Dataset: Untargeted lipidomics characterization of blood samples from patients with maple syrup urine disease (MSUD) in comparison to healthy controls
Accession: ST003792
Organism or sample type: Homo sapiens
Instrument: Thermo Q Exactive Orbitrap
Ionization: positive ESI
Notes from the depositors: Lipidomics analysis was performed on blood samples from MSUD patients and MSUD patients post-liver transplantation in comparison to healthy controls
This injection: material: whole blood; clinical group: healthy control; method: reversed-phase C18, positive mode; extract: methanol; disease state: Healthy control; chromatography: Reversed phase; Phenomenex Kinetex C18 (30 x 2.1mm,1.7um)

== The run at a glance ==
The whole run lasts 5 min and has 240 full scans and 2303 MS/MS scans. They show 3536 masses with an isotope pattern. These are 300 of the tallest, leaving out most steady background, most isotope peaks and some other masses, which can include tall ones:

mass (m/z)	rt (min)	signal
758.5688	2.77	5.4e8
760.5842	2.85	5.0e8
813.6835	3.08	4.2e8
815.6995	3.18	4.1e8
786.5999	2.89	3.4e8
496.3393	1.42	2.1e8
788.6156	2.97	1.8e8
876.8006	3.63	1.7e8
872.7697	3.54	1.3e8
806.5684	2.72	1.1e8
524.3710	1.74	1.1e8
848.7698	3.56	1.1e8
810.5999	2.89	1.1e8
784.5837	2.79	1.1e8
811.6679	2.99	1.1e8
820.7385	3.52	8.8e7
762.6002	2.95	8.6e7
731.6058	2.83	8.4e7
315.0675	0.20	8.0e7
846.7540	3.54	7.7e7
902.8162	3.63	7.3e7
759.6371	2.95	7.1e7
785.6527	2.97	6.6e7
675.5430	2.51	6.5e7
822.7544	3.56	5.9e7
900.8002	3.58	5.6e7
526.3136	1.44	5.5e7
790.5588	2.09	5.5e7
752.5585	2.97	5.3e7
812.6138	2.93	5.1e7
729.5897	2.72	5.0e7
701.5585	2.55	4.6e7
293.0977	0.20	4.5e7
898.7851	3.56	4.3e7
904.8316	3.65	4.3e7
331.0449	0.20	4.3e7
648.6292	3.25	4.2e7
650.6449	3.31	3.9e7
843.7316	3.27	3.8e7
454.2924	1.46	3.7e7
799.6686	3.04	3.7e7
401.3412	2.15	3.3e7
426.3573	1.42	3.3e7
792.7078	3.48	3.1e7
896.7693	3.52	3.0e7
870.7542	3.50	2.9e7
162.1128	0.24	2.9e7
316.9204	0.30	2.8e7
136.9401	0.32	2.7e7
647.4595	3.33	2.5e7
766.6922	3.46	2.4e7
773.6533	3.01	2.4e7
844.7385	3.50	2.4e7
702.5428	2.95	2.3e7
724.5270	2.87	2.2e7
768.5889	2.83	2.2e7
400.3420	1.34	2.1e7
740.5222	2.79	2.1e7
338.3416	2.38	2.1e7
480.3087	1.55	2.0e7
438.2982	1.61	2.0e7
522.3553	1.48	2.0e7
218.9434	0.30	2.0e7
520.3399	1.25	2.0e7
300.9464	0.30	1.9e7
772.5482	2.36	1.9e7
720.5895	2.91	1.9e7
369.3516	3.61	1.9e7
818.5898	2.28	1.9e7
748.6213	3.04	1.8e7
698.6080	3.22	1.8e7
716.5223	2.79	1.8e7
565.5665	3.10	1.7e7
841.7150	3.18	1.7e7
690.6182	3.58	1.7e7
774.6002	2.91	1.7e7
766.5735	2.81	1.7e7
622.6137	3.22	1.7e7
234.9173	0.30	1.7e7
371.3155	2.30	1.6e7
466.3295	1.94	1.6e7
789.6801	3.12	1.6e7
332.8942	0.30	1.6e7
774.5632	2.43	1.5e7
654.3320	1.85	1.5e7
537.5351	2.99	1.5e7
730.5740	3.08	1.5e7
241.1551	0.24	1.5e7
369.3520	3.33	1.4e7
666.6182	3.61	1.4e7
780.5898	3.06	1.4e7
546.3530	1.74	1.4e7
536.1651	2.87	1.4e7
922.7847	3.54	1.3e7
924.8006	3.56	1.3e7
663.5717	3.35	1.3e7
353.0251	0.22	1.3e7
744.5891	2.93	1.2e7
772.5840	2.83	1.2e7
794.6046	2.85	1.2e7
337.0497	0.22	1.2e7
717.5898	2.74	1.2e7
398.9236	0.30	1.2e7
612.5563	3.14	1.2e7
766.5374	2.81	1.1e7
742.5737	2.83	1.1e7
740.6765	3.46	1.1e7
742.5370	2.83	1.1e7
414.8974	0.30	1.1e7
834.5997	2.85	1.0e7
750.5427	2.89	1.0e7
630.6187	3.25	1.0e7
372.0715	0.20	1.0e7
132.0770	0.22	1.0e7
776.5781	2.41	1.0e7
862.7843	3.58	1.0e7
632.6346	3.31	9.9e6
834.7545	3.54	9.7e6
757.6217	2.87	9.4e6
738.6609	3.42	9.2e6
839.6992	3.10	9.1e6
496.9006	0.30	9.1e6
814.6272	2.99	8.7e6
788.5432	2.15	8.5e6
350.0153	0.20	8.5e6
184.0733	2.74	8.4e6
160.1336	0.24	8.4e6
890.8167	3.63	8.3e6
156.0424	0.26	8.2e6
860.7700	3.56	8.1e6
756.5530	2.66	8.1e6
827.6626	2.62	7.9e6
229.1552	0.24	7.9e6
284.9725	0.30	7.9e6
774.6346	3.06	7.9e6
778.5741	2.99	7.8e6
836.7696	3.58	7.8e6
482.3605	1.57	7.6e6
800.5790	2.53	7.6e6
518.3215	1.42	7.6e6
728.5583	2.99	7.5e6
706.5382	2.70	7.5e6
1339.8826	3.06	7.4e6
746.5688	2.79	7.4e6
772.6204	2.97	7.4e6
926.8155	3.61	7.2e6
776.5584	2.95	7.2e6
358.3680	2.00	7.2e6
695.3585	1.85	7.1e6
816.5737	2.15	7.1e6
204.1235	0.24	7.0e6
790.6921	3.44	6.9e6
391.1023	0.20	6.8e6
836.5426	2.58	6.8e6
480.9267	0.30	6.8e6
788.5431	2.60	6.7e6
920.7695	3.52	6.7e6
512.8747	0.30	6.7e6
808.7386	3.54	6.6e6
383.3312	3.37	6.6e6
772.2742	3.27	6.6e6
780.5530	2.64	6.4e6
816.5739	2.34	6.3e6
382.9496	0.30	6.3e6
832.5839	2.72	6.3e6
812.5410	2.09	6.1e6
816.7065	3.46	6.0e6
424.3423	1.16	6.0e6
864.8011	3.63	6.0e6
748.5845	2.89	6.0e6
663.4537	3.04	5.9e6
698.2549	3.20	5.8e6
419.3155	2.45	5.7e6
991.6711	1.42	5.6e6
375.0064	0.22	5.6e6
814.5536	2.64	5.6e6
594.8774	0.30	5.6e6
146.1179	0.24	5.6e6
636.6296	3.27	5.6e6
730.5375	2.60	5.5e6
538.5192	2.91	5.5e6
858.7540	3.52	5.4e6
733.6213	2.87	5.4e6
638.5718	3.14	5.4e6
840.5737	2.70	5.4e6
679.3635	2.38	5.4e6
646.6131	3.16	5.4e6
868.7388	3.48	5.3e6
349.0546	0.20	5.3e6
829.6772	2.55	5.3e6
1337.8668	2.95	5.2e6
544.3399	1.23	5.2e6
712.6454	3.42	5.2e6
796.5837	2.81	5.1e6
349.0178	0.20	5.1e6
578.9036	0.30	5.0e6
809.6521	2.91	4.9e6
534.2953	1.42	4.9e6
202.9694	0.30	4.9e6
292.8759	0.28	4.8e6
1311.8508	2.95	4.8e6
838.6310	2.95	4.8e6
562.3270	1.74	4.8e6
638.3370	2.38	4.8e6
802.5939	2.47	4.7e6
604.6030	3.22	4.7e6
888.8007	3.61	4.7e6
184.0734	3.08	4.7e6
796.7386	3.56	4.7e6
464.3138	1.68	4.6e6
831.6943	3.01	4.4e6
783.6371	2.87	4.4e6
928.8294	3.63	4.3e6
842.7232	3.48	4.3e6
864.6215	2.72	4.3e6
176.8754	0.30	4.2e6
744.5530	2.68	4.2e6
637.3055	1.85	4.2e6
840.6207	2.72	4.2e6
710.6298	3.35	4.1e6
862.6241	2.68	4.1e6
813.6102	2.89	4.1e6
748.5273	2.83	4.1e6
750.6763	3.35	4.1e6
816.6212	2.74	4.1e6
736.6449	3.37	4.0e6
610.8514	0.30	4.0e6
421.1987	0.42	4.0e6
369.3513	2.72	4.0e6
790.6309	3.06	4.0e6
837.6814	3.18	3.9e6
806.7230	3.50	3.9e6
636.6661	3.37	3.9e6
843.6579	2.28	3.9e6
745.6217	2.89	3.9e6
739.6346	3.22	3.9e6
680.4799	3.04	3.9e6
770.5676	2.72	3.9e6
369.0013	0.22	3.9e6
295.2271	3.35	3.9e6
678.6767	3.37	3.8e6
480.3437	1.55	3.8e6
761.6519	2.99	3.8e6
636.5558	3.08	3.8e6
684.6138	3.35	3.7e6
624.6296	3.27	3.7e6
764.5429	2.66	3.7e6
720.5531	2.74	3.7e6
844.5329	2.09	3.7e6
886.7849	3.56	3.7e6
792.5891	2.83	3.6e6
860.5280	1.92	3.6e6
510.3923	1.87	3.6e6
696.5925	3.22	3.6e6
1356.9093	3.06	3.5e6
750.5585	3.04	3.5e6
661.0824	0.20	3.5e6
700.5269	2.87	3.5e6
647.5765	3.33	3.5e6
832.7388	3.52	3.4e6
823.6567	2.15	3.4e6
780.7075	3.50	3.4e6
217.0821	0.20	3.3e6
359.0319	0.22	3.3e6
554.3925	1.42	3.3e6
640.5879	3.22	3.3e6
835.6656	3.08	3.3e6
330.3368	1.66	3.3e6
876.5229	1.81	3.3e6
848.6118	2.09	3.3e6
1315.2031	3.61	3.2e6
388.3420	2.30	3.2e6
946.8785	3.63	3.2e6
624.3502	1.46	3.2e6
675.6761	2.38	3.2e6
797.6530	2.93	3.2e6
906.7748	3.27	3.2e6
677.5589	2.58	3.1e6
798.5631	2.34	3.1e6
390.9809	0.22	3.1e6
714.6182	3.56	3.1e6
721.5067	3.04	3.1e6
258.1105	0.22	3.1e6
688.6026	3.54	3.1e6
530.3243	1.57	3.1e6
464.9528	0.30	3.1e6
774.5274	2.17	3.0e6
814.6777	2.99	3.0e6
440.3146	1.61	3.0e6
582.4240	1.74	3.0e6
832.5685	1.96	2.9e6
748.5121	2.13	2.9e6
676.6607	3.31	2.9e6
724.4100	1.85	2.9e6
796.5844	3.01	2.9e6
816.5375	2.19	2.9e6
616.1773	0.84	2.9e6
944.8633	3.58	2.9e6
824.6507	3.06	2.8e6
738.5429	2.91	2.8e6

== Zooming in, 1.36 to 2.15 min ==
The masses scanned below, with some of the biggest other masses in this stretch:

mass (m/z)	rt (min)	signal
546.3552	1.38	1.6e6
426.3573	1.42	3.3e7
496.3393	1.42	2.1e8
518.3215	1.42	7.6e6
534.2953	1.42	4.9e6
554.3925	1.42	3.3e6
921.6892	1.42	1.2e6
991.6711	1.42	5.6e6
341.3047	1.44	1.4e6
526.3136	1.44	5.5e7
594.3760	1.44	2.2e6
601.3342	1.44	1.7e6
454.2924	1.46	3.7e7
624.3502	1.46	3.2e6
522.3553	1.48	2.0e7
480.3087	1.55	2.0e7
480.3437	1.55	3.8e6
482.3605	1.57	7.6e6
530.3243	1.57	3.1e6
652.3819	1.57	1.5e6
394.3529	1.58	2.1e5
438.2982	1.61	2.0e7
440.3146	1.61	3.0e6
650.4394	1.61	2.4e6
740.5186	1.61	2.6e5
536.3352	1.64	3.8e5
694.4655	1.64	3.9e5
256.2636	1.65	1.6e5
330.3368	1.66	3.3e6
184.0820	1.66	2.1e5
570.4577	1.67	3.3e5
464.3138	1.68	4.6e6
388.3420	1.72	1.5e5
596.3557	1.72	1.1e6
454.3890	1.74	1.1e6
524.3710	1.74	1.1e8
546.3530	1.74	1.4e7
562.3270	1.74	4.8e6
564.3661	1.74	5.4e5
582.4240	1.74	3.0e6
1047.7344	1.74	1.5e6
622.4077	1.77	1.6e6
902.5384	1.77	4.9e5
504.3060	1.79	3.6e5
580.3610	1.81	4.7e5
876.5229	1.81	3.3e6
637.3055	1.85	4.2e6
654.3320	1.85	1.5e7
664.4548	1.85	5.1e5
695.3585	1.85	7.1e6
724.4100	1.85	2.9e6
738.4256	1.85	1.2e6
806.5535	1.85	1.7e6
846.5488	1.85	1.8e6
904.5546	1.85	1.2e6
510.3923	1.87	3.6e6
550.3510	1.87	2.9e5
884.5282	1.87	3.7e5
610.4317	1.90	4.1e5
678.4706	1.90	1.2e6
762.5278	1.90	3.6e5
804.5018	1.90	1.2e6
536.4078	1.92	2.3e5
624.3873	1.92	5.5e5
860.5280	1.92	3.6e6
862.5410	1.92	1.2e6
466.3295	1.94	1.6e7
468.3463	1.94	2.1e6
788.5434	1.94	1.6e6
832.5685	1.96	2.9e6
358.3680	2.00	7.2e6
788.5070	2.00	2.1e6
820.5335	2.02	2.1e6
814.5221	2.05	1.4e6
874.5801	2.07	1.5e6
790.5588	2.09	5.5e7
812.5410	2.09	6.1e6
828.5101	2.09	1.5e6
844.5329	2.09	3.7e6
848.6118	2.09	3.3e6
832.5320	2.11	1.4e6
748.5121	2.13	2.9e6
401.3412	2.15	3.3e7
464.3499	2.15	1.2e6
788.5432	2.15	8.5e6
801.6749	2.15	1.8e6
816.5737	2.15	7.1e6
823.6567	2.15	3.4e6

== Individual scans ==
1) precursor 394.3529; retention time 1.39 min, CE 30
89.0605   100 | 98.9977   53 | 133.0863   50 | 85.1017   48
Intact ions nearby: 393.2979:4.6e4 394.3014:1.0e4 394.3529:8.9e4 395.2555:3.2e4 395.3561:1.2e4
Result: Tentative composition C21H48NO5+. Estimated probability 0.64.
Peaks: 85.1017 C6H13+
Ranked candidates for C21H44O5 [M+NH4]+: 2-[2-[2-(2-tridecoxyethoxy)ethoxy]ethoxy]ethanol, CCCCCCCCCCCCCOCCOCCOCCOCCO, p=0.24; other, p=0.76

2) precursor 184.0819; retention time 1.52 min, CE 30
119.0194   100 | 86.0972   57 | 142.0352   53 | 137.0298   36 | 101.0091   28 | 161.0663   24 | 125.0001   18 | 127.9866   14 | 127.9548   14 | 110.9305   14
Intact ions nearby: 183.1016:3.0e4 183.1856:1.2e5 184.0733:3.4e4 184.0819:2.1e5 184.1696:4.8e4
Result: Precursor loses C3H6 to 142.0352.

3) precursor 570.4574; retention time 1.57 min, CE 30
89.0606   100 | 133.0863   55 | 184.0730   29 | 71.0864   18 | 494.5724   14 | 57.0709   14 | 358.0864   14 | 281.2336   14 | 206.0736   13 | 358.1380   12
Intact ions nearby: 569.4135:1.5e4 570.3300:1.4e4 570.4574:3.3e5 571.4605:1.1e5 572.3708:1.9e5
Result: Tentative composition C29H64NO9+. Estimated probability 0.56.
Peaks: 57.0709 C4H9+; 71.0864 C5H11+; 89.0606 C4H9O2+; 133.0863 C6H13O3+

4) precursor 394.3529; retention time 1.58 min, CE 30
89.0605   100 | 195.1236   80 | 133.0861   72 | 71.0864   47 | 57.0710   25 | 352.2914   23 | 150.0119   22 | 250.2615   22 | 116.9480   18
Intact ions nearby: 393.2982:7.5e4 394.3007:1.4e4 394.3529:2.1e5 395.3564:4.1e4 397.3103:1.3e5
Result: Ion C21H48NO5+, likely [M+NH4]+ of C21H44O5; structure open. Estimated probability 0.92. Likely class: Organooxygen compounds.
Peaks: 57.0710 C4H9+; 71.0864 C5H11+; 195.1236 C8H19O5+
Ranked candidates for C21H44O5 [M+NH4]+: 2-[2-[2-(2-tridecoxyethoxy)ethoxy]ethoxy]ethanol, CCCCCCCCCCCCCOCCOCCOCCOCCO, p=0.48; other, p=0.52

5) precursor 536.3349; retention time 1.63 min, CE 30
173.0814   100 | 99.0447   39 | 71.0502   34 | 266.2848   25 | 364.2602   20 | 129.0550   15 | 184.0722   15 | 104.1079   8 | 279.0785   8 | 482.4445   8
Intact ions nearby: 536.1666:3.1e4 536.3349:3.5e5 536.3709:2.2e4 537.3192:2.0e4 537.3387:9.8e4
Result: Composition C26H51NO8P+; not identified further. Estimated probability 0.98. Likely class: Glycerophospholipids.
Peaks: 71.0502 C4H7O+; 99.0447 C5H7O2+; 104.1079 C5H14NO+; 129.0550 C6H9O3+; 173.0814 C8H13O4+; 266.2848 C18H36N+

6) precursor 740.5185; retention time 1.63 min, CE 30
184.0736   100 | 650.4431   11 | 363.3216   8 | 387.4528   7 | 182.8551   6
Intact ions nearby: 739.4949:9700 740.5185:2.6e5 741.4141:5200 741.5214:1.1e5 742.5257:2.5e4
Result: Level 4: C41H75NO8P+.
Peaks: 184.0736 C5H15NO4P+

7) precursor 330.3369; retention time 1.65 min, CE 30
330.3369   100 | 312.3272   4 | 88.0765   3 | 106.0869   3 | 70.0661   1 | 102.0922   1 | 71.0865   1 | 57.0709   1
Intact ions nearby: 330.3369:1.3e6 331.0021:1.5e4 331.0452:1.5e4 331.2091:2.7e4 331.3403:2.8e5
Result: Composition C20H44NO2+; not identified further. Estimated probability 1.00.
Peaks: 57.0709 C4H9+; 71.0865 C5H11+; 312.3272 C20H42NO+; 330.3369 C20H44NO2+ (precursor)

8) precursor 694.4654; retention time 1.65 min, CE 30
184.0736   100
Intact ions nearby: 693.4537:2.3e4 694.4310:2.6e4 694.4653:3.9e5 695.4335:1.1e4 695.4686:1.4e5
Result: Composition C35H69NO10P+; not identified further. Estimated probability 0.99. Likely class: Glycerophospholipids.
Peaks: 184.0736 C5H15NO4P+

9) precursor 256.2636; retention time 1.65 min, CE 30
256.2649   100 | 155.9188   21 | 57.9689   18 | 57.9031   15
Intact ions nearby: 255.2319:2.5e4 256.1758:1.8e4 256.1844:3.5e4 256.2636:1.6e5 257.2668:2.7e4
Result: Tentative composition C16H34NO+.

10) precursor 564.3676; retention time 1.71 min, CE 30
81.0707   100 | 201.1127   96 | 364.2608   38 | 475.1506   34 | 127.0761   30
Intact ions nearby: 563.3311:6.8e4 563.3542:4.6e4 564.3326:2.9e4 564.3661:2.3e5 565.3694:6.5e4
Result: Composition C28H55NO8P+; not identified further. Estimated probability 0.94. Likely class: Glycerophospholipids. This scan alone may not settle the call.
Peaks: 81.0707 C6H9+; 127.0761 C7H11O2+; 201.1127 C10H17O4+

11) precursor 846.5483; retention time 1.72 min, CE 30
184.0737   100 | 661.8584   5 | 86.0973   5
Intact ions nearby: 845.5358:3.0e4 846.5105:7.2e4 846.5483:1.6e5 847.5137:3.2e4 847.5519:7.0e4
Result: Ion C44H81NO12P+, likely [M+H]+ of C44H80NO12P; structure open. Estimated probability 0.81.
Peaks: 86.0973 C5H12N+; 184.0737 C5H15NO4P+
Ranked candidates for C44H80NO12P [M+H]+: CCCCCCC=CCCCCCCCC(=O)OC(COC(=O)CCCCC(=O)CC1C(O)CC(O)C1C=CC(O)CCCCC)COP(=O)([O-])OCC[N+](C)(C)C, p=0.12; CCCCCCC=CCCCCCCCC(=O)OCC(COP(=O)([O-])OCC[N+](C)(C)C)OC(=O)CCCCC(=O)CC1C(O)CC(O)C1C=CC(O)CCCCC, p=0.05; CCCCCCCCCCCCCCCC(=O)OCC(COP(=O)([O-])OCC[N+](C)(C)C)OC(=O)CCCC=CCC1C2CC(OO2)C1C=CC(CCCCC)OO, p=0.05; CCCCCCC=CCCCCCCCC(=O)OCC(COP(=O)([O-])OCC[N+](C)(C)C)OC(=O)CCCC=CCC1C(O)CC(O)OC1C=CC(O)CCCCC, p=0.04; CCC=CCC(O)C=CC1OC(O)CC(O)C1CC=CCCCC(=O)OC(COC(=O)CCCCCCCCCCCCCCC)COP(=O)([O-])OCC[N+](C)(C)C, p=0.04; other, p=0.70

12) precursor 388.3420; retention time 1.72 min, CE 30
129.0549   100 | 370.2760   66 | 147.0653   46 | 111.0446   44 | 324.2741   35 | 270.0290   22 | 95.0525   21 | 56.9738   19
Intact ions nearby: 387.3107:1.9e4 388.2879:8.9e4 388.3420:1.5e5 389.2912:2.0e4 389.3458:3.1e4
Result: Likely Di(2-ethylhexyl) adipate, CCCCC(CC)COC(=O)CCCCC(=O)OCC(CC)CCCC (C22H42O4, [M+NH4]+). Estimated probability 0.87. Likely class: Fatty Acyls. This scan alone may not settle the call.
Peaks: 111.0446 C6H7O2+; 129.0549 C6H9O3+; 147.0653 C6H11O4+
Ranked candidates for C22H42O4 [M+NH4]+: Di(2-ethylhexyl) adipate, CCCCC(CC)COC(=O)CCCCC(=O)OCC(CC)CCCC, p=0.87; other, p=0.13

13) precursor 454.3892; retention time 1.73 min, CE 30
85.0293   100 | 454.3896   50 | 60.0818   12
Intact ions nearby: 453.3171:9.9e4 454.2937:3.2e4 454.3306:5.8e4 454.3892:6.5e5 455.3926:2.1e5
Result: Composition C27H52NO4+; not identified further. Estimated probability 1.00. Likely class: Fatty Acyls.
Peaks: 60.0818 C3H10N+; 85.0293 C4H5O2+; 454.3896 C27H52NO4+ (precursor)

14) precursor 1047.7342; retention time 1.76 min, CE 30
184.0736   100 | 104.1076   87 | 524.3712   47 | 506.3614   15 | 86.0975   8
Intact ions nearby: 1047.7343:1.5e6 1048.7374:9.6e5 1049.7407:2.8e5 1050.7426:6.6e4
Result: Composition C52H109N2O14P2+; not identified further. Estimated probability 0.99. Likely class: Glycerophospholipids.
Peaks: 86.0975 C5H12N+; 104.1076 C5H14NO+; 184.0736 C5H15NO4P+

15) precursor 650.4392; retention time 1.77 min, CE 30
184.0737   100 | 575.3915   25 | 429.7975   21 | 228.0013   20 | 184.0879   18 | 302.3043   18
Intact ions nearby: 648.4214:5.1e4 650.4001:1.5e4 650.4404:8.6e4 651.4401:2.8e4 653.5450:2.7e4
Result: A weak lead: PC 25:1;O, C33H64NO9P, [M+H]+. Estimated probability 0.51.
Peaks: 184.0737 C5H15NO4P+

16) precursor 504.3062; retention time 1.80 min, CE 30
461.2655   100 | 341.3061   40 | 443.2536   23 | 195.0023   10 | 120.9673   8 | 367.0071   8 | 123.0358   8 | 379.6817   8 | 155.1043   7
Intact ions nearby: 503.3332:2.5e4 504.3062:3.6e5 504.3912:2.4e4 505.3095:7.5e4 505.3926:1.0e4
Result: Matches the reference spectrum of LPE 18:0: C23H48NO7P, ion [M+Na]+. Compound class: lysophosphatidylethanolamine.
Peaks: 341.3061 C21H41O3+; 461.2655 C21H43NaO7P+

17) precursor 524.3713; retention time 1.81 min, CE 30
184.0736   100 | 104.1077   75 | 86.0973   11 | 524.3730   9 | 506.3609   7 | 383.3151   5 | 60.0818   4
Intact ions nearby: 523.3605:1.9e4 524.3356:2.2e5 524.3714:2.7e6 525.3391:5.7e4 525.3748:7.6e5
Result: Fragments are those of a lysophosphatidylcholine. Mass fits LPC 18:0, C26H54NO7P, as [M+H]+.
Peaks: 60.0818 C3H10N+; 86.0973 C5H12N+; 104.1077 C5H14NO+; 184.0736 C5H15NO4P+; 524.3730 C26H55NO7P+ (precursor)

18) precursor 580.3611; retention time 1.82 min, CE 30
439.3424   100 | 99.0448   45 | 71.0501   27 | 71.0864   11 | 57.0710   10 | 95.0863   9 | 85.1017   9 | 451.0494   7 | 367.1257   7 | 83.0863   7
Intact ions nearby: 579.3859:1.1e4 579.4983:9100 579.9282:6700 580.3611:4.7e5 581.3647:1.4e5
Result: Composition C28H55NO9P+; not identified further.

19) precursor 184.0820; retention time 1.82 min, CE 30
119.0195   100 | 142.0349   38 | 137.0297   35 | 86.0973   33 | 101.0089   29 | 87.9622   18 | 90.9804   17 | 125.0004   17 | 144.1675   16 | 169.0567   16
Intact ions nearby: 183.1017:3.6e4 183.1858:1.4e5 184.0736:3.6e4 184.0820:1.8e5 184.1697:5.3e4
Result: Tentative composition C5H14NO6+. May be an in-source fragment. Some main peaks are unassigned, so the spectrum may be mixed.

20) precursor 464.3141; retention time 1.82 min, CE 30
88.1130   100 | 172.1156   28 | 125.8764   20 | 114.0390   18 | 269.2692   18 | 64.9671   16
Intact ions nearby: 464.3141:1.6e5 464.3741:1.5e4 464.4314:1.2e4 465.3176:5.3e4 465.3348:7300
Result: Lipid LPE O-18:2 (C23H46NO6P, [M+H]+); chains and positions are not fixed. This scan alone may not settle the call. Estimated probability 0.91.
Peaks: 88.1130 C5H14N+

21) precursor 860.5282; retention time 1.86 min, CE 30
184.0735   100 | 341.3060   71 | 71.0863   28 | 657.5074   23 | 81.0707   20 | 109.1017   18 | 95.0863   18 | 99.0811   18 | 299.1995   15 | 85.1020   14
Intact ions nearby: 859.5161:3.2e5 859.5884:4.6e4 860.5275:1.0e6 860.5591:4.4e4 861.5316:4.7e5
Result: Tentative composition C44H79NO13P+. Estimated probability 0.70.
Peaks: 71.0863 C5H11+; 81.0707 C6H9+; 85.1020 C6H13+; 95.0863 C7H11+; 99.0811 C6H11O+; 109.1017 C8H13+; 299.1995 C13H32O5P+; 341.3060 C21H41O3+; 657.5074 C41H70O4P+

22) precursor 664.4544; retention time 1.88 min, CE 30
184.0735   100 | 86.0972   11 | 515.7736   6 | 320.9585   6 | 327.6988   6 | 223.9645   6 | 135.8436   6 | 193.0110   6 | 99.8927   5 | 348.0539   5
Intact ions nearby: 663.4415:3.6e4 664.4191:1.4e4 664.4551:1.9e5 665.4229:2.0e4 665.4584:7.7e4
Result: Tentative composition C34H67NO9P+. Estimated probability 0.71.
Peaks: 86.0972 C5H12N+
Ranked candidates: COCCCCCCCCCCCC(=O)OCC(COP(=O)([O-])OCC[N+](C)(C)C)OC(=O)CCCCCCCCCCCOC as [M+H-H2O]+, p=0.12; CCCCCCCCCCCCCCCC(=O)OCCC(COP(=O)(O)OCC[N+](C)(C)C)OC(=O)CCCCCCCC=O as [M]+, p=0.05; other, p=0.83

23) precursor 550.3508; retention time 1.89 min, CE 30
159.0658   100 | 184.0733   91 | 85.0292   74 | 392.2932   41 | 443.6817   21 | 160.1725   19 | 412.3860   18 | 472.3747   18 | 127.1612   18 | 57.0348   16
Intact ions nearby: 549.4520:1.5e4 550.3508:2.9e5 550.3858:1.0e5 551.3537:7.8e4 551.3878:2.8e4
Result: A weak lead: PE O-22:2;O, C27H52NO8P, [M+H]+. Estimated probability 0.77.
Peaks: 57.0348 C3H5O+; 85.0292 C4H5O2+; 159.0658 C7H11O4+; 392.2932 C20H43NO4P+

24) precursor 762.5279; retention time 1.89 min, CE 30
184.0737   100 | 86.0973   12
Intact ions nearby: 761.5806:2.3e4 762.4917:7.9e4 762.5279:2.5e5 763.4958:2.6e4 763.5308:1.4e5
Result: Ion C40H77NO10P+, likely [M+H]+ of C40H76NO10P; structure open. Estimated probability 0.96. Likely class: Glycerophospholipids.
Peaks: 86.0973 C5H12N+; 184.0737 C5H15NO4P+

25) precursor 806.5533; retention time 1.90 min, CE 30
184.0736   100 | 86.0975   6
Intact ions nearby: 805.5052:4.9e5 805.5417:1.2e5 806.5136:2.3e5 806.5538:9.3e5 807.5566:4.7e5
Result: Composition C42H81NO11P+; not identified further. Estimated probability 0.96. Likely class: Glycerophospholipids.
Peaks: 86.0975 C5H12N+; 184.0736 C5H15NO4P+

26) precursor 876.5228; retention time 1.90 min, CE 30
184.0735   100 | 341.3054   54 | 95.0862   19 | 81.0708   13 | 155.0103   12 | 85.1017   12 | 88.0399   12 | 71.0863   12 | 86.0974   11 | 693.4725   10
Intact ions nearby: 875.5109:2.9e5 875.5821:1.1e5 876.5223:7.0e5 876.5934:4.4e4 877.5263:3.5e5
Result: Unassigned.

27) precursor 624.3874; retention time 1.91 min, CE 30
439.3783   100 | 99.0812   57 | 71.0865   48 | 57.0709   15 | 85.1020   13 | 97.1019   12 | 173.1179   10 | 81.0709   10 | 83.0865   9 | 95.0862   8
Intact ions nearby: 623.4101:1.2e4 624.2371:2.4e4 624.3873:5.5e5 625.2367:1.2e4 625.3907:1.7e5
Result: Fragments are those of a phosphatidylserine. Mass fits PS 24:0, C30H58NO10P, as [M+H]+.
Peaks: 57.0709 C4H9+; 71.0865 C5H11+; 81.0709 C6H9+; 83.0865 C6H11+; 85.1020 C6H13+; 95.0862 C7H11+; 97.1019 C7H13+; 99.0812 C6H11O+; 173.1179 C9H17O3+

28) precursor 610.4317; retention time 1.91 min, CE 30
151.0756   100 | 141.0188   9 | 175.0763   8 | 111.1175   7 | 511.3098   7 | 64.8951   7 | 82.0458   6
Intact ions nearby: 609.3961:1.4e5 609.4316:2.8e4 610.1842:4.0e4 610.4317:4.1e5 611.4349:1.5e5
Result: Ion C34H60NO8+, likely [M+NH4]+ of C34H56O8; structure open. Estimated probability 0.94. Likely class: Prenol lipids.
Peaks: 111.1175 C8H15+; 141.0188 C6H5O4+; 151.0756 C9H11O2+; 175.0763 C11H11O2+
Ranked candidates for C34H56O8 [M+NH4]+: Cc1c(OC2OC(C(=O)O)C(O)C(O)C2O)cc2c(c1C)OC(C)(CCCC(C)CCCC(C)CCCC(C)C)CC2 (in silico), p=0.18; Cc1cc(OC2OC(C(=O)O)C(O)C(O)C2O)c(C)c2c1OC(C)(CCCC(C)CCCC(C)CCCC(C)C)CC2 (in silico), p=0.03; other, p=0.79

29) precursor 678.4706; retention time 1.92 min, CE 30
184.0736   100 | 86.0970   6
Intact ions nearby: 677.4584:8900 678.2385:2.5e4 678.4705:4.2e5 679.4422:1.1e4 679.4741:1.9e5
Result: Tentative composition C35H69NO9P+. Estimated probability 0.67. Likely class: Glycerophospholipids.
Peaks: 86.0970 C5H12N+; 184.0736 C5H15NO4P+

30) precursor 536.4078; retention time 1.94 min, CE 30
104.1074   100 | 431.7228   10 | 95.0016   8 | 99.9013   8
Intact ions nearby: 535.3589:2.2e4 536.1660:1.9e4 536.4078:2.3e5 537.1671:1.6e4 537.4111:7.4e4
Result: Probably LPC O-20:1, C28H58NO6P, as [M+H]+. Estimated probability 0.72.
Peaks: 104.1074 C5H14NO+

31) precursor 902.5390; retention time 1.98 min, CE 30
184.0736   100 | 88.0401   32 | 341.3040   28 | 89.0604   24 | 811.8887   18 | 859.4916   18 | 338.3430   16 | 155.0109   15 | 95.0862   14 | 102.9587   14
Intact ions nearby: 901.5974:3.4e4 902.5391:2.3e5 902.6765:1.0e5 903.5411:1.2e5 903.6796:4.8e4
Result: No confident match or formula.

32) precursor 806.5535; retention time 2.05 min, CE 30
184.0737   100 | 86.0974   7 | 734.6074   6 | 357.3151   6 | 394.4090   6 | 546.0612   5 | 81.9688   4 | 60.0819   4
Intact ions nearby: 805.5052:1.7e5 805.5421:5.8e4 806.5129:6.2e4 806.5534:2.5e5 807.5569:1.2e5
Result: Ion C42H81NO11P+, likely [M+H]+ of C42H80NO11P; structure open. Estimated probability 0.75. Likely class: Glycerophospholipids.
Peaks: 60.0819 C3H10N+; 86.0974 C5H12N+; 184.0737 C5H15NO4P+

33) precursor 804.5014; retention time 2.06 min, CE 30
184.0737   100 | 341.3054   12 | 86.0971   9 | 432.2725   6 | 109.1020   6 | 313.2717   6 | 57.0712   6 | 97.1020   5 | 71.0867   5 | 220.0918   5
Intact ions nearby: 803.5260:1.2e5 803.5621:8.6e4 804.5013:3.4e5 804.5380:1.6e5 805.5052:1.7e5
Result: Not annotated.

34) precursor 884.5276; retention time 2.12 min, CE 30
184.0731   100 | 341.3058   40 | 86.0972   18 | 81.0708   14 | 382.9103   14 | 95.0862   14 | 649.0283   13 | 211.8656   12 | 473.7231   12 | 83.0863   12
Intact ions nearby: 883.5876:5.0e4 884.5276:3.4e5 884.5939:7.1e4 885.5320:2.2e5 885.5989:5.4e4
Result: Unknown.

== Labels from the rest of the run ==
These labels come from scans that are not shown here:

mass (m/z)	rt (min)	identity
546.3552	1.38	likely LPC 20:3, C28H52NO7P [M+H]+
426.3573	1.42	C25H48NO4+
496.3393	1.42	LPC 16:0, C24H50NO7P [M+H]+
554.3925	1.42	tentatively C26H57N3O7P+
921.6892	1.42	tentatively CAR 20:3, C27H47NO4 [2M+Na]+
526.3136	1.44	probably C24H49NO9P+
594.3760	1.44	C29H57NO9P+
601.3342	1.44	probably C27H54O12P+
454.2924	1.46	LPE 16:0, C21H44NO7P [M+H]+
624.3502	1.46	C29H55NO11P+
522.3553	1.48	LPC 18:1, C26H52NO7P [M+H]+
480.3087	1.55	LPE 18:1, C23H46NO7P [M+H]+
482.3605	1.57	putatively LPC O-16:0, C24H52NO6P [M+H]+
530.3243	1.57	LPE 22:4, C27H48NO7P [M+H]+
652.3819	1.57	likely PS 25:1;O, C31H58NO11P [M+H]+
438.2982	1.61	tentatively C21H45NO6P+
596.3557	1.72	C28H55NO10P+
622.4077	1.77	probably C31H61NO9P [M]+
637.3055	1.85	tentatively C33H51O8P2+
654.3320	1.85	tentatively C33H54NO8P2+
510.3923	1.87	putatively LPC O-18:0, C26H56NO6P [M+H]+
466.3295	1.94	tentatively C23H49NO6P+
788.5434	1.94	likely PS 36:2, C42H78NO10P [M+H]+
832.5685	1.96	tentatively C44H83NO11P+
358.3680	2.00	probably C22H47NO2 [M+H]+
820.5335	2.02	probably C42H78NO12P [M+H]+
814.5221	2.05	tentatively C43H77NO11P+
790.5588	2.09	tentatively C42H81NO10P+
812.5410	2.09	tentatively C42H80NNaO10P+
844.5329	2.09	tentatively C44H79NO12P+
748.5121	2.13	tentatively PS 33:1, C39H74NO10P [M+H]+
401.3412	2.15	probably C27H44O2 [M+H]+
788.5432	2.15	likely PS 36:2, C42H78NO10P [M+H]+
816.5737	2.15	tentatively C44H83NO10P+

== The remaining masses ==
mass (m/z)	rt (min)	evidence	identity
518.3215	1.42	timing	probably [M+Na]+ of the molecule that gives 496.3393 (LPC 16:0)
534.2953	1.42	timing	probably [M+K]+ of the molecule that gives 496.3393 (LPC 16:0)
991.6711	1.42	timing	probably [2M+H]+ of the molecule that gives 496.3393 (LPC 16:0)
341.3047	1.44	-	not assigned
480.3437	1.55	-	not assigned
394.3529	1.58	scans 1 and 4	probably C21H44O5 [M+NH4]+
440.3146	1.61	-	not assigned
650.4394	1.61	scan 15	tentatively PC 25:1;O, C33H64NO9P [M+H]+
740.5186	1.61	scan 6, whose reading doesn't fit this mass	not assigned
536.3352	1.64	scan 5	C26H51NO8P+
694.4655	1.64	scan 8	C35H69NO10P+
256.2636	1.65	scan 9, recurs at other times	tentatively C16H34NO+ (perhaps background, or a peak's tail)
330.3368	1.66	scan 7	C20H44NO2+
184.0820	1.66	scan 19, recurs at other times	tentatively C5H14NO6+ (the spectrum may be mixed) (perhaps background, or a peak's tail)
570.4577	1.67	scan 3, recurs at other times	tentatively C29H64NO9+ (perhaps background, or a peak's tail)
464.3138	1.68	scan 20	likely LPE O-18:2, C23H46NO6P [M+H]+
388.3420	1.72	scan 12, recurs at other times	likely Di(2-ethylhexyl) adipate, C22H42O4 [M+NH4]+, usually a lab contaminant (perhaps background, or a peak's tail)
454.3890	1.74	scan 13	C27H52NO4+
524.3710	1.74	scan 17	LPC 18:0, C26H54NO7P [M+H]+
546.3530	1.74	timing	probably [M+Na]+ of the molecule that gives 524.3710 (LPC 18:0)
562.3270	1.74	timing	probably [M+K]+ of the molecule that gives 524.3710 (LPC 18:0)
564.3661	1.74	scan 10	probably C28H55NO8P+
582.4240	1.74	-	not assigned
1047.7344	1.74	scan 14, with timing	probably [2M+H]+ of the molecule that gives 524.3710 (LPC 18:0)
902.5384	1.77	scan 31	not assigned
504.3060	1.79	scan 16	putatively LPE 18:0, C23H48NO7P [M+Na]+
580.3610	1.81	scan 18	probably C28H55NO9P+
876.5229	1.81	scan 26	not assigned
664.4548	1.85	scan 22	tentatively C34H67NO9P+
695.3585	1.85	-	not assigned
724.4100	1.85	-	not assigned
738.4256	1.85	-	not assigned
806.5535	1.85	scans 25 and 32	probably C42H80NO11P [M+H]+
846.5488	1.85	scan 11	probably C44H80NO12P [M+H]+
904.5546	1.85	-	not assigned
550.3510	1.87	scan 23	tentatively PE O-22:2;O, C27H52NO8P [M+H]+
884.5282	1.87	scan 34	not assigned
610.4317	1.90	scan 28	probably C34H56O8 [M+NH4]+
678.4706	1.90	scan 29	tentatively C35H69NO9P+
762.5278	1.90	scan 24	probably C40H76NO10P [M+H]+
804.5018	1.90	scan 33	not assigned
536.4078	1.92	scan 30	likely LPC O-20:1, C28H58NO6P [M+H]+
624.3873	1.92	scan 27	PS 24:0, C30H58NO10P [M+H]+
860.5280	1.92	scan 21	tentatively C44H79NO13P+
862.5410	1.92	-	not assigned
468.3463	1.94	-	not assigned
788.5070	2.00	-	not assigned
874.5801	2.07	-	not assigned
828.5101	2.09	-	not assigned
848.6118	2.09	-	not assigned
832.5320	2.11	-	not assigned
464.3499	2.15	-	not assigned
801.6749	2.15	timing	probably [2M+H]+ of the molecule that gives 401.3412 (C27H44O2)
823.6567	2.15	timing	probably [2M+Na]+ of the molecule that gives 401.3412 (C27H44O2)

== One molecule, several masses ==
- At 1.42 min, 4 masses probably come from one molecule, LPC 16:0 (C24H50NO7P): 496.3393 [M+H]+, 518.3215 [M+Na]+, 534.2953 [M+K]+ and 991.6711 [2M+H]+.
- At 1.74 min, 4 masses probably come from one molecule, LPC 18:0 (C26H54NO7P): 524.3710 [M+H]+, 546.3530 [M+Na]+, 562.3270 [M+K]+ and 1047.7344 [2M+H]+.
- At 2.15 min, 3 masses probably come from one molecule, C27H44O2: 401.3412 [M+H]+, 801.6749 [2M+H]+ and 823.6567 [2M+Na]+.